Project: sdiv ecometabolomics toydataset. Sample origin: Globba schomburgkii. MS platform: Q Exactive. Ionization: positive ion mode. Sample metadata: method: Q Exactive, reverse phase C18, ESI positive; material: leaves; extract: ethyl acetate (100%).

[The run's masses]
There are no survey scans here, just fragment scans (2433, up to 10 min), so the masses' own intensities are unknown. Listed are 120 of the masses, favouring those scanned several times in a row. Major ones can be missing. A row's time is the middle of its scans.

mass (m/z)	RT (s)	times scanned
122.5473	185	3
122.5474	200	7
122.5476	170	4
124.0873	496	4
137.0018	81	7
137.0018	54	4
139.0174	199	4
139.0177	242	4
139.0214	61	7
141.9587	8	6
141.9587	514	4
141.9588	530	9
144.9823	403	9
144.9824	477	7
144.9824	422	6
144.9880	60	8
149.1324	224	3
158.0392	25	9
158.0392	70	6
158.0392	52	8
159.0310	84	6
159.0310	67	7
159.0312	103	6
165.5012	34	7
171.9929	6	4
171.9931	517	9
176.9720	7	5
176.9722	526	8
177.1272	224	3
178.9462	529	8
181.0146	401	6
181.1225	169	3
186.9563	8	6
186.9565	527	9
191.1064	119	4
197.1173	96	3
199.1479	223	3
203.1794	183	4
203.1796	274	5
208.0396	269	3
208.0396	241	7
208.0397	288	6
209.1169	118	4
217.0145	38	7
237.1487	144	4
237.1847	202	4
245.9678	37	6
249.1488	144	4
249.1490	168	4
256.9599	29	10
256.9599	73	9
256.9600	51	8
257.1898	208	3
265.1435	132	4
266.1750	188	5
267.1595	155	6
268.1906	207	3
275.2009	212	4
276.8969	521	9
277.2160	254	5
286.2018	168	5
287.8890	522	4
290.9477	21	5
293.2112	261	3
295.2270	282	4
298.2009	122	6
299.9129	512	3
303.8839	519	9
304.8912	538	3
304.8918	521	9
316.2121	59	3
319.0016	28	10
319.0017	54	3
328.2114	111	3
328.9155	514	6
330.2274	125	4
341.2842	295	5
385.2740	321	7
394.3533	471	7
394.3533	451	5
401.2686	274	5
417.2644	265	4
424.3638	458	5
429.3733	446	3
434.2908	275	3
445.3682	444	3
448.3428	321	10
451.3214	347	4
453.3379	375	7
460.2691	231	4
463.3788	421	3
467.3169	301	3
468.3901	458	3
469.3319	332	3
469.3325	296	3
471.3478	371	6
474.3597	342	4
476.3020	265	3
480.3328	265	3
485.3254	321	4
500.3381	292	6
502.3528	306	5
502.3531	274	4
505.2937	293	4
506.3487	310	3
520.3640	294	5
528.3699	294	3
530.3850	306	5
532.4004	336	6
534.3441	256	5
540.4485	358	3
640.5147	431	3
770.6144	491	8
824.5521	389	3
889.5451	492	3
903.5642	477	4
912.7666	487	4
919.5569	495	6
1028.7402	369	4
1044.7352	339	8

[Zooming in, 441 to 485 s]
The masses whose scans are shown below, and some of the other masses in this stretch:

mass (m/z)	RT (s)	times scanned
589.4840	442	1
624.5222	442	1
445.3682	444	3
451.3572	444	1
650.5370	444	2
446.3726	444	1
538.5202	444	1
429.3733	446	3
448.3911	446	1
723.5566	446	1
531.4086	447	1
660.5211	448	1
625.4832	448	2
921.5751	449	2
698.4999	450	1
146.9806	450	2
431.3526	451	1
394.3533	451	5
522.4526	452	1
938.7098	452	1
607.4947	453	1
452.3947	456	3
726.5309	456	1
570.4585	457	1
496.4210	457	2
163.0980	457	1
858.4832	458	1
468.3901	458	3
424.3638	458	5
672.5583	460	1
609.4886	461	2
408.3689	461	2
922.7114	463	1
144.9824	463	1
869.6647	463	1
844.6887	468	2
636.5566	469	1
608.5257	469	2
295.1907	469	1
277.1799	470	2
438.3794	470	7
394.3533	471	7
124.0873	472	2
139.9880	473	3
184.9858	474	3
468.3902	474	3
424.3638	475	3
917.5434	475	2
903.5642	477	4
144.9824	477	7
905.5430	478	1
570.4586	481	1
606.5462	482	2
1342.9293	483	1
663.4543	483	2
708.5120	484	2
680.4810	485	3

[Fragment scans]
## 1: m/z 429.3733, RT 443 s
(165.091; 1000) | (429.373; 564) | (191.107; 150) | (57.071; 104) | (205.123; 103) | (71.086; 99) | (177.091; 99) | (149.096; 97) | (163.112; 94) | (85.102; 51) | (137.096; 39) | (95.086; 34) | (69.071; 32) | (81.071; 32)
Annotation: Composition C29H49O2+; not identified further. Confidence 0.99. Likely class: Prenol lipids.
Ranked candidates: 12% Cc1c(C)c2c(c(C)c1O)C=CC(C)(CCCC(C)CCCC(C)CCCC(C)C)O2 as [M+H]+ | 9% Tocopherylquinone, CC1=C(C)C(=O)C(CCC(C)(O)CCCC(C)CCCC(C)CCCC(C)C)=C(C)C1=O as [M+H-H2O]+ | 4% Cc1c(C)c2c(c(C)c1O)CCC(C)(CCCC(C)CCCC(C)CCCC(C)(C)O)O2 as [M+H-H2O]+ | 3% 13-hydroxy-alpha-tocopherol, Cc1c(C)c2c(c(C)c1O)CCC(C)(CCCC(C)CCCC(C)CCCC(C)CO)O2 as [M+H-H2O]+ | 72% not listed

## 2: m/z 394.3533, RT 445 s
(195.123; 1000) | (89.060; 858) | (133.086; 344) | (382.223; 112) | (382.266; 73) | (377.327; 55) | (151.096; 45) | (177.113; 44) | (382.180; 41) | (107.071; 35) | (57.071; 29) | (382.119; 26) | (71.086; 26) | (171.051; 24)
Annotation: Ion C21H48NO5+, likely [M+NH4]+ of C21H44O5; structure open. Confidence 0.96.
Ranked candidates for C21H44O5 [M+NH4]+: 13% 2-[2-[2-(2-tridecoxyethoxy)ethoxy]ethoxy]ethanol, CCCCCCCCCCCCCOCCOCCOCCOCCO | 6% 2-[2-[2-(2-tridecan-7-yloxyethoxy)ethoxy]ethoxy]ethanol, CCCCCCC(CCCCCC)OCCOCCOCCOCCO | 4% CCCCCCCCCCCC(C)OCCOCCOCCOCCO (in silico) | 77% not listed

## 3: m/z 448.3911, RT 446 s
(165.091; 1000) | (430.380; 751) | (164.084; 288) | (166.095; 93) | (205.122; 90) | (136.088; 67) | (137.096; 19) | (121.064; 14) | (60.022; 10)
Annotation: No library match. Tentative formulas, best first: C27H50N3O2+, score 0.59; C25H55NO3P+, score 0.10. Top candidate: [M+H]+ of C27H49N3O2. Neutral losses: H2O to 430.380.

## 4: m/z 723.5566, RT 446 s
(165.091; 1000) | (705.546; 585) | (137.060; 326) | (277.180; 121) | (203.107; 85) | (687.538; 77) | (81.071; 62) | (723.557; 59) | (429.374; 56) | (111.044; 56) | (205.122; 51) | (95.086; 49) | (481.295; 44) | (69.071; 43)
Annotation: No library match. Tentative formulas, best first: C46H75O6+, score 0.77; C41H75N2O8+, score 0.10. Top candidate: [M+H]+ of C46H74O6. Neutral losses: H2O to 705.546. Small ions: 81.071 C6H9+.

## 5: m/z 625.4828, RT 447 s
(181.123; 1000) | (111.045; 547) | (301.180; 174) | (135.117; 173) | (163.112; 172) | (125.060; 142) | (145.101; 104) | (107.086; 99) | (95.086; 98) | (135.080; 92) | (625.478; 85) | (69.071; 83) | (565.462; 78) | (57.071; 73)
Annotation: Tentative composition C40H65O5+. A better scan would help confirm this. Confidence 0.76.

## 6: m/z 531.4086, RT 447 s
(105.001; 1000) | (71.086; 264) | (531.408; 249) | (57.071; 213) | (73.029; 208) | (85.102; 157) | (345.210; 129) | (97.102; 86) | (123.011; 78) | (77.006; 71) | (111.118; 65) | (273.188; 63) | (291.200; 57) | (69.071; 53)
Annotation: C30H58O5S, [M+H]+: CCCCCCCCCCCCOC(=O)CCSCCC(=O)OCCCCCCC(O)CCCCC or an isomer (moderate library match). Chain isomers are possible. (Organic acids and derivatives / Carboxylic acids and derivatives)

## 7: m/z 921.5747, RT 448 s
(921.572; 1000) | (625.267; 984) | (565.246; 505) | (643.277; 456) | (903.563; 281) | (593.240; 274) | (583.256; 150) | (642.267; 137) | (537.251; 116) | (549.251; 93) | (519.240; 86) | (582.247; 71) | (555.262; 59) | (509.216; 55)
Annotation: Tentative composition C55H77N4O8+. Confidence 0.57.

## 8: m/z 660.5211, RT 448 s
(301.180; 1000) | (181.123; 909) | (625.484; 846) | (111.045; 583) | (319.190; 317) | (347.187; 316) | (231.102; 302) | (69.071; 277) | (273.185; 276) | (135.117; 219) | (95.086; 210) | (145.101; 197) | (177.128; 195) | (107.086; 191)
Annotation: Tentative composition C40H70NO6+. Confidence 0.59.
Ranked candidates for C40H66O6 [M+NH4]+: 11% Cc1c(C)c2c(c(C)c1OCC(=O)CC(CCC(=O)C(C)C)C(=O)O)CCC(C)(CCCC(C)CCCC(C)CCCC(C)C)O2 | 89% not listed

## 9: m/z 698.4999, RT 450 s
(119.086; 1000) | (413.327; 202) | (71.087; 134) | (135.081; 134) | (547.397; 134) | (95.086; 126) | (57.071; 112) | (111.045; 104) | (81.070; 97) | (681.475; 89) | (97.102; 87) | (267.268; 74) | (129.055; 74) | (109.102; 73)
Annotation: Tentative composition C42H68NO7+. Confidence 0.64.
Ranked candidates for C42H64O7 [M+NH4]+: 33% CCCCCCCCCCCCCCCCCC(=O)OCC(O)C1OC(c2ccc(C)c(C)c2)OC2COC(c3ccc(C)c(C)c3)OC21 | 67% not listed

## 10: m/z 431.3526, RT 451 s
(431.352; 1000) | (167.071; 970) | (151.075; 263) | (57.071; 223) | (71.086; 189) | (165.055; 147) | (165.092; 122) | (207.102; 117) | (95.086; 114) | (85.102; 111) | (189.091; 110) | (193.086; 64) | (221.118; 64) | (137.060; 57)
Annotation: Composition C28H47O3+; not identified further. Confidence 0.99. Likely class: Prenol lipids.

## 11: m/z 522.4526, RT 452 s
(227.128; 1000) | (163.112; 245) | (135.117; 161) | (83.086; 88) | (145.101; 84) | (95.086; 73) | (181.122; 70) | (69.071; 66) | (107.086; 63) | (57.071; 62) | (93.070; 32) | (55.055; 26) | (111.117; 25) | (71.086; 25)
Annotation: Composition C32H60NO4+; not identified further. This ion alone may not settle the call. Confidence 0.91.

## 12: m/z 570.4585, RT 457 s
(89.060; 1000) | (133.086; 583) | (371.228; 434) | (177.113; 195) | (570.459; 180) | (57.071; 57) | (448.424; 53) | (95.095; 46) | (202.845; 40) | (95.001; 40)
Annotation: Ion C29H64NO9+, likely [M+NH4]+ of C29H60O9; structure open. Confidence 0.94.
Ranked candidates for C29H60O9 [M+NH4]+: 26% CCCCCCCCCCCC(C)OCCOCCOCCOCCOCCOCCOCCOCCO | 14% CCCCCCCCCCCCCOCCOCCOCCOCCOCCOCCOCCOCCO | 4% CCCCCCCCCCC(CC)OCCOCCOCCOCCOCCOCCOCCOCCO (in silico) | 3% CCCCCCC(CCCCCC)OCCOCCOCCOCCOCCOCCOCCOCCO (in silico) | 53% not listed

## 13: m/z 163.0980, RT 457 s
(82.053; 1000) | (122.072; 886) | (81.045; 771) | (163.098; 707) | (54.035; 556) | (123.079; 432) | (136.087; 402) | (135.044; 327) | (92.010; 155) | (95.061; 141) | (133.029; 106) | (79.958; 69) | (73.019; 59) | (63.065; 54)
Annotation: Composition C8H11N4+; not identified further. Confidence 1.00.

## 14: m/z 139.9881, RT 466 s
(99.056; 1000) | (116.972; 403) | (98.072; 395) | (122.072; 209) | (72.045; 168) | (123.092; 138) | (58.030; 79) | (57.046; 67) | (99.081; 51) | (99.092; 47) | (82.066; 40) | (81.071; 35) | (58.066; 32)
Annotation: Reads as inorganic or metal-containing ion. A better scan would help confirm this. Confidence 0.66.

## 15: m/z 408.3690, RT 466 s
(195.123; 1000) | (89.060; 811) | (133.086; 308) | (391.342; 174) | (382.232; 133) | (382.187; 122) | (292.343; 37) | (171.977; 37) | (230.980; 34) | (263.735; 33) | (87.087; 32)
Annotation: Ion C22H50NO5+, likely [M+NH4]+ of C22H46O5; structure open. Confidence 0.82. Likely class: Organooxygen compounds.
Ranked candidates for C22H46O5 [M+NH4]+: 15% 2-[2-[2-(2-tetradecoxyethoxy)ethoxy]ethoxy]ethanol, CCCCCCCCCCCCCCOCCOCCOCCOCCO | 3% CCCCCCCCCCCCC(C)OCCOCCOCCOCCO (in silico) | 82% not listed

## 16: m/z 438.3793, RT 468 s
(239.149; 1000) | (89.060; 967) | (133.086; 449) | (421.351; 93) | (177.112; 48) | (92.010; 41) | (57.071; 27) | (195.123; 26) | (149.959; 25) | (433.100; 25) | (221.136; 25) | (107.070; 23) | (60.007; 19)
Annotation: Ion C23H52NO6+, likely [M+NH4]+ of C23H48O6; structure open. Confidence 0.88. Likely class: Organooxygen compounds.
Ranked candidates for C23H48O6 [M+NH4]+: 20% 2-[2-[2-[2-(2-tridecoxyethoxy)ethoxy]ethoxy]ethoxy]ethanol, CCCCCCCCCCCCCOCCOCCOCCOCCOCCO | 11% CCCCCCCCCCCC(C)OCCOCCOCCOCCOCCO (in silico) | 69% not listed

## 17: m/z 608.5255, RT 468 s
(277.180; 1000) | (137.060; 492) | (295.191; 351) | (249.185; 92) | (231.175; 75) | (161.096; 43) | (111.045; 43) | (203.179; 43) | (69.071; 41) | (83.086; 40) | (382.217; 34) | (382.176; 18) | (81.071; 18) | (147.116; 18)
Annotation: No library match. Tentative formulas, best first: C37H70NO5+, score 0.70. Top candidate: [M+NH4]+ of C37H66O5.

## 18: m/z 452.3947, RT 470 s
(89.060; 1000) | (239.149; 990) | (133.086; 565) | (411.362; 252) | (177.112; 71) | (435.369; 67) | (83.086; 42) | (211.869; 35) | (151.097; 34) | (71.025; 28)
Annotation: Likely CCCCCCCCCCCCCCOCCOCCOCCOCCOCCO or a close isomer (C24H50O6, [M+NH4]+). Confidence 0.74.

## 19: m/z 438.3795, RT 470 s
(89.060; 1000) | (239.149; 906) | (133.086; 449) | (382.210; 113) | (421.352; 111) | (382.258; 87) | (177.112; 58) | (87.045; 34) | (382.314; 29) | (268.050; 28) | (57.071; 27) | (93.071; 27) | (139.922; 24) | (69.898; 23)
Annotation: Ion C23H52NO6+, likely [M+NH4]+ of C23H48O6; structure open. Confidence 0.87. Likely class: Organooxygen compounds.
Ranked candidates for C23H48O6 [M+NH4]+: 13% 2-[2-[2-[2-(2-tridecoxyethoxy)ethoxy]ethoxy]ethoxy]ethanol, CCCCCCCCCCCCCOCCOCCOCCOCCOCCO | 8% CCCCCCCCCCCC(C)OCCOCCOCCOCCOCCO (in silico) | 3% CCCCCCCC(CCCCC)OCCOCCOCCOCCOCCO | 76% not listed

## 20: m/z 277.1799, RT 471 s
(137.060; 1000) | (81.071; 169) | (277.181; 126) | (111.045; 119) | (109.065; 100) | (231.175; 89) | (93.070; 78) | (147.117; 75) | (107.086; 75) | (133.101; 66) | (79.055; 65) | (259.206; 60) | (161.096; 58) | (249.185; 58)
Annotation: Composition C17H25O3+; not identified further. Confidence 1.00.

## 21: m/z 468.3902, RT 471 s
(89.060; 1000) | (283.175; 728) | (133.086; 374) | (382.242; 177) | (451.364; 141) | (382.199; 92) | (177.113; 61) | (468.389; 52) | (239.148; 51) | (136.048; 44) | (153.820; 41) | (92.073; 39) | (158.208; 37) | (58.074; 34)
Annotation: Ion C24H54NO7+, likely [M+NH4]+ of C24H50O7; structure open. Confidence 0.75. Likely class: Organooxygen compounds.
Ranked candidates for C24H50O7 [M+NH4]+: 14% Hexaethylene glycol monododecyl ether, CCCCCCCCCCCCOCCOCCOCCOCCOCCOCCO | 10% CCCCCCCCCCC(C)OCCOCCOCCOCCOCCOCCO (in silico) | 5% CC(C)CC(C)CC(CC(C)C)OCCOCCOCCOCCOCCOCCO | 71% not listed

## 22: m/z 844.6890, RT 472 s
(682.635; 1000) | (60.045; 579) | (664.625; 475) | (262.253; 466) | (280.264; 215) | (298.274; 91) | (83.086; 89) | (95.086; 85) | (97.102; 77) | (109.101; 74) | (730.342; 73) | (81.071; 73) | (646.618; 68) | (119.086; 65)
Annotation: A weak lead: HexCer 42:1;O4, C48H93NO10, [M+H]+. Confidence 0.52.

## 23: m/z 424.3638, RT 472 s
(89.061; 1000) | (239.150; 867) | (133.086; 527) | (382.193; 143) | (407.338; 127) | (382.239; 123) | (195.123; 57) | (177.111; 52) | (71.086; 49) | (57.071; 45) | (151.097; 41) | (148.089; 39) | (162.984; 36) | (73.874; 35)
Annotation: Likely Laureth-5, CCCCCCCCCCCCOCCOCCOCCOCCOCCO or a close isomer (C22H46O6, [M+NH4]+). Confidence 0.76.
Ranked candidates for C22H46O6 [M+NH4]+: 28% Laureth-5, CCCCCCCCCCCCOCCOCCOCCOCCOCCO | 17% CCCCCCCCCCC(C)OCCOCCOCCOCCOCCO | 9% CCCCCCCCCC(CC)OCCOCCOCCOCCOCCO | 4% CCCCCCCC(CCCC)OCCOCCOCCOCCOCCO | 42% not listed

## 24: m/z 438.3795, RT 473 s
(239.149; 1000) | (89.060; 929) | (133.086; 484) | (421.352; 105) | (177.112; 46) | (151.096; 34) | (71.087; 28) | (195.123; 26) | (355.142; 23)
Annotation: Ion C23H52NO6+, likely [M+NH4]+ of C23H48O6; structure open. Confidence 0.88. Likely class: Organooxygen compounds.
Ranked candidates for C23H48O6 [M+NH4]+: 20% 2-[2-[2-[2-(2-tridecoxyethoxy)ethoxy]ethoxy]ethoxy]ethanol, CCCCCCCCCCCCCOCCOCCOCCOCCOCCO | 11% CCCCCCCCCCCC(C)OCCOCCOCCOCCOCCO (in silico) | 69% not listed

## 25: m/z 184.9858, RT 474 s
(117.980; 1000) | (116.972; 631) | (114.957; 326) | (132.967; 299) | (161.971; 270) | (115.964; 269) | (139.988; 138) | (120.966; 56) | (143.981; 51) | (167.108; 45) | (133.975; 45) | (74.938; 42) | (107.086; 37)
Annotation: Reads as inorganic or metal-containing ion. Confidence 0.80.

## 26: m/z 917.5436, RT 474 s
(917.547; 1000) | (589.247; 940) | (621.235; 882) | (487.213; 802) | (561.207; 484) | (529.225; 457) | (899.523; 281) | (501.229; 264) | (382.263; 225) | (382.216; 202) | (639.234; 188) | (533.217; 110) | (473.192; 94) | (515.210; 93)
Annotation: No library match. No confident formula.

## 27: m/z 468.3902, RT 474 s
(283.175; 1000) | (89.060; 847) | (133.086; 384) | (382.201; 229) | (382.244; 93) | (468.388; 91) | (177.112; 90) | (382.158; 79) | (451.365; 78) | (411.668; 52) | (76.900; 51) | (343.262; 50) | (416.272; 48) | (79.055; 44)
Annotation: Ion C24H54NO7+, likely [M+NH4]+ of C24H50O7; structure open. Confidence 0.75. Likely class: Organooxygen compounds.
Ranked candidates for C24H50O7 [M+NH4]+: 14% Hexaethylene glycol monododecyl ether, CCCCCCCCCCCCOCCOCCOCCOCCOCCOCCO | 10% CCCCCCCCCCC(C)OCCOCCOCCOCCOCCOCCO (in silico) | 5% CC(C)CC(C)CC(CC(C)C)OCCOCCOCCOCCOCCOCCO | 71% not listed

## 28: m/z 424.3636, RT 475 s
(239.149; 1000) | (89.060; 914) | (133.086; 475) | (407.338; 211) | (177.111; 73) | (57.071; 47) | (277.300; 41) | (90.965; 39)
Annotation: Likely Laureth-5, CCCCCCCCCCCCOCCOCCOCCOCCOCCO or a close isomer (C22H46O6, [M+NH4]+). Confidence 0.76.
Ranked candidates for C22H46O6 [M+NH4]+: 28% Laureth-5, CCCCCCCCCCCCOCCOCCOCCOCCOCCO | 17% CCCCCCCCCCC(C)OCCOCCOCCOCCOCCO | 9% CCCCCCCCCC(CC)OCCOCCOCCOCCOCCO | 4% CCCCCCCC(CCCC)OCCOCCOCCOCCOCCO | 42% not listed

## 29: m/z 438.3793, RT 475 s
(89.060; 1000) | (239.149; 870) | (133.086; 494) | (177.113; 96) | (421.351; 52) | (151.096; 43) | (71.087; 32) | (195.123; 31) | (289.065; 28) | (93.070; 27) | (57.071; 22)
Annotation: Ion C23H52NO6+, likely [M+NH4]+ of C23H48O6; structure open. Confidence 0.89. Likely class: Organooxygen compounds.
Ranked candidates for C23H48O6 [M+NH4]+: 20% 2-[2-[2-[2-(2-tridecoxyethoxy)ethoxy]ethoxy]ethoxy]ethanol, CCCCCCCCCCCCCOCCOCCOCCOCCOCCO | 11% CCCCCCCCCCCC(C)OCCOCCOCCOCCOCCO (in silico) | 69% not listed

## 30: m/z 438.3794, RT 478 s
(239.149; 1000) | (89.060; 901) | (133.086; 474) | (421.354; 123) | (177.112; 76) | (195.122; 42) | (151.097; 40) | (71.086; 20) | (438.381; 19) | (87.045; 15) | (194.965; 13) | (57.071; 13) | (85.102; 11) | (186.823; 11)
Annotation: Ion C23H52NO6+, likely [M+NH4]+ of C23H48O6; structure open. Confidence 0.88. Likely class: Organooxygen compounds.
Ranked candidates for C23H48O6 [M+NH4]+: 20% 2-[2-[2-[2-(2-tridecoxyethoxy)ethoxy]ethoxy]ethoxy]ethanol, CCCCCCCCCCCCCOCCOCCOCCOCCOCCO | 11% CCCCCCCCCCCC(C)OCCOCCOCCOCCOCCO (in silico) | 69% not listed

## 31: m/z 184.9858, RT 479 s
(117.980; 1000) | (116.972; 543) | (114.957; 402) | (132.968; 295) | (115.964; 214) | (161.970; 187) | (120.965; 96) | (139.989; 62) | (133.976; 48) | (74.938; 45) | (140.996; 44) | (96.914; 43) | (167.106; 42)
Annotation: Reads as inorganic or metal-containing ion. Confidence 0.80.

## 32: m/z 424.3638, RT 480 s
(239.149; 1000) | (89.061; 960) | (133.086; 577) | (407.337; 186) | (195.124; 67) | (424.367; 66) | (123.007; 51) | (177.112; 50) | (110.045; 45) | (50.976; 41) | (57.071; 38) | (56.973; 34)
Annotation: Likely Laureth-5, CCCCCCCCCCCCOCCOCCOCCOCCOCCO or a close isomer (C22H46O6, [M+NH4]+). Confidence 0.76.
Ranked candidates for C22H46O6 [M+NH4]+: 28% Laureth-5, CCCCCCCCCCCCOCCOCCOCCOCCOCCO | 17% CCCCCCCCCCC(C)OCCOCCOCCOCCOCCO | 9% CCCCCCCCCC(CC)OCCOCCOCCOCCOCCO | 4% CCCCCCCC(CCCC)OCCOCCOCCOCCOCCO | 42% not listed

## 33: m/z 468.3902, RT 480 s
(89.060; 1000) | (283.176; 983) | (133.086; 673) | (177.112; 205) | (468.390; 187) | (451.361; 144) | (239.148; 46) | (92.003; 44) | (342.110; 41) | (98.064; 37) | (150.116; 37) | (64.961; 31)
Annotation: Ion C24H54NO7+, likely [M+NH4]+ of C24H50O7; structure open. Confidence 0.77. Likely class: Organooxygen compounds.
Ranked candidates for C24H50O7 [M+NH4]+: 14% Hexaethylene glycol monododecyl ether, CCCCCCCCCCCCOCCOCCOCCOCCOCCOCCO | 10% CCCCCCCCCCC(C)OCCOCCOCCOCCOCCOCCO (in silico) | 5% CC(C)CC(C)CC(CC(C)C)OCCOCCOCCOCCOCCOCCO | 71% not listed

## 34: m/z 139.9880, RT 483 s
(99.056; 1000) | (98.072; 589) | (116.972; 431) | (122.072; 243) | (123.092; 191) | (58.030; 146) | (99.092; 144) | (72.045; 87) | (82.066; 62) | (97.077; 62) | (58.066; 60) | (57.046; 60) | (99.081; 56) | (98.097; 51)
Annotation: Reads as inorganic or metal-containing ion. A better scan would help confirm this. Confidence 0.69.

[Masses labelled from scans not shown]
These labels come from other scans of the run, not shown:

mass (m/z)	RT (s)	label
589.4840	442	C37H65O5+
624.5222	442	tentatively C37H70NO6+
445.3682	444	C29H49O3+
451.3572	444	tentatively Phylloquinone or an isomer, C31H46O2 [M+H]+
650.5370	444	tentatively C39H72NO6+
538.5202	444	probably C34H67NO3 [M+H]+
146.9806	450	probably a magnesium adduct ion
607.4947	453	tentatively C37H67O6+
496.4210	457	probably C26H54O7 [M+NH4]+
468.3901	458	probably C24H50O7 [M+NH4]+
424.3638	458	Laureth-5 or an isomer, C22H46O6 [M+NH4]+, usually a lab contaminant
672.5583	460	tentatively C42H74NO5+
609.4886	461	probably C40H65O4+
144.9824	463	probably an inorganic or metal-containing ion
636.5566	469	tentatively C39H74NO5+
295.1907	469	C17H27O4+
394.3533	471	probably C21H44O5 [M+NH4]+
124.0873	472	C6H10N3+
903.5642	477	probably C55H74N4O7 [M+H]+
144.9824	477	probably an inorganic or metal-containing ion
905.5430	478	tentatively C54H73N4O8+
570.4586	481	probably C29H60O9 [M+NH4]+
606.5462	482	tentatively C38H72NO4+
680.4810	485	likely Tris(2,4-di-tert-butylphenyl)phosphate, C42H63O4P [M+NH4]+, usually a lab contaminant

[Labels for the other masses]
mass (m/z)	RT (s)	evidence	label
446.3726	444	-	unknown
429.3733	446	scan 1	C29H49O2+
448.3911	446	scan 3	unknown
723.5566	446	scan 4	unknown
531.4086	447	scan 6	tentatively CCCCCCCCCCCCOC(=O)CCSCCC(=O)OCCCCCCC(O)CCCCC or an isomer, C30H58O5S [M+H]+, usually a lab contaminant
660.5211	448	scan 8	tentatively C40H70NO6+
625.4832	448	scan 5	tentatively C40H65O5+
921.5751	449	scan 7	tentatively C55H77N4O8+
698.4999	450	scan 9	tentatively C42H68NO7+
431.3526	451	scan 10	C28H47O3+
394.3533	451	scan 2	probably C21H44O5 [M+NH4]+
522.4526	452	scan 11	probably C32H60NO4+
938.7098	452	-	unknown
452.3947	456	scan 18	likely CCCCCCCCCCCCCCOCCOCCOCCOCCOCCO or an isomer, C24H50O6 [M+NH4]+, usually a lab contaminant
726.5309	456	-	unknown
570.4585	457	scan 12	probably C29H60O9 [M+NH4]+
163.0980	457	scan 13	C8H11N4+
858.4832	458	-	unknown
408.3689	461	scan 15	probably C22H46O5 [M+NH4]+
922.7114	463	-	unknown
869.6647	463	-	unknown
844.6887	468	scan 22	tentatively HexCer 42:1;O4, C48H93NO10 [M+H]+
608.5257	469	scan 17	unknown
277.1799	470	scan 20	C17H25O3+
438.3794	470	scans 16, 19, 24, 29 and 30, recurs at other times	probably C23H48O6 [M+NH4]+ (perhaps background, or a peak's tail)
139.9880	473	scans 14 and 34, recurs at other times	probably an inorganic or metal-containing ion (perhaps background, or a peak's tail)
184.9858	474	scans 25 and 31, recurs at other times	probably an inorganic or metal-containing ion (perhaps background, or a peak's tail)
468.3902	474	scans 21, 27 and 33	probably C24H50O7 [M+NH4]+
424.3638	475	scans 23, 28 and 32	likely Laureth-5 or an isomer, C22H46O6 [M+NH4]+, usually a lab contaminant
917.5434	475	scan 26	unknown
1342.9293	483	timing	probably [2M+NH4]+ of the molecule that gives 680.4810 (likely Tris(2,4-di-tert-butylphenyl)phosphate), usually a lab contaminant
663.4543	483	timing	probably [M+H]+ of the molecule that gives 680.4810 (likely Tris(2,4-di-tert-butylphenyl)phosphate), usually a lab contaminant
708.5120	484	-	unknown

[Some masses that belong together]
- At 485 s, 3 masses probably come from one molecule, likely Tris(2,4-di-tert-butylphenyl)phosphate (C42H63O4P), usually a lab contaminant: 680.4810 [M+NH4]+, 663.4543 [M+H]+ and 1342.9293 [2M+NH4]+.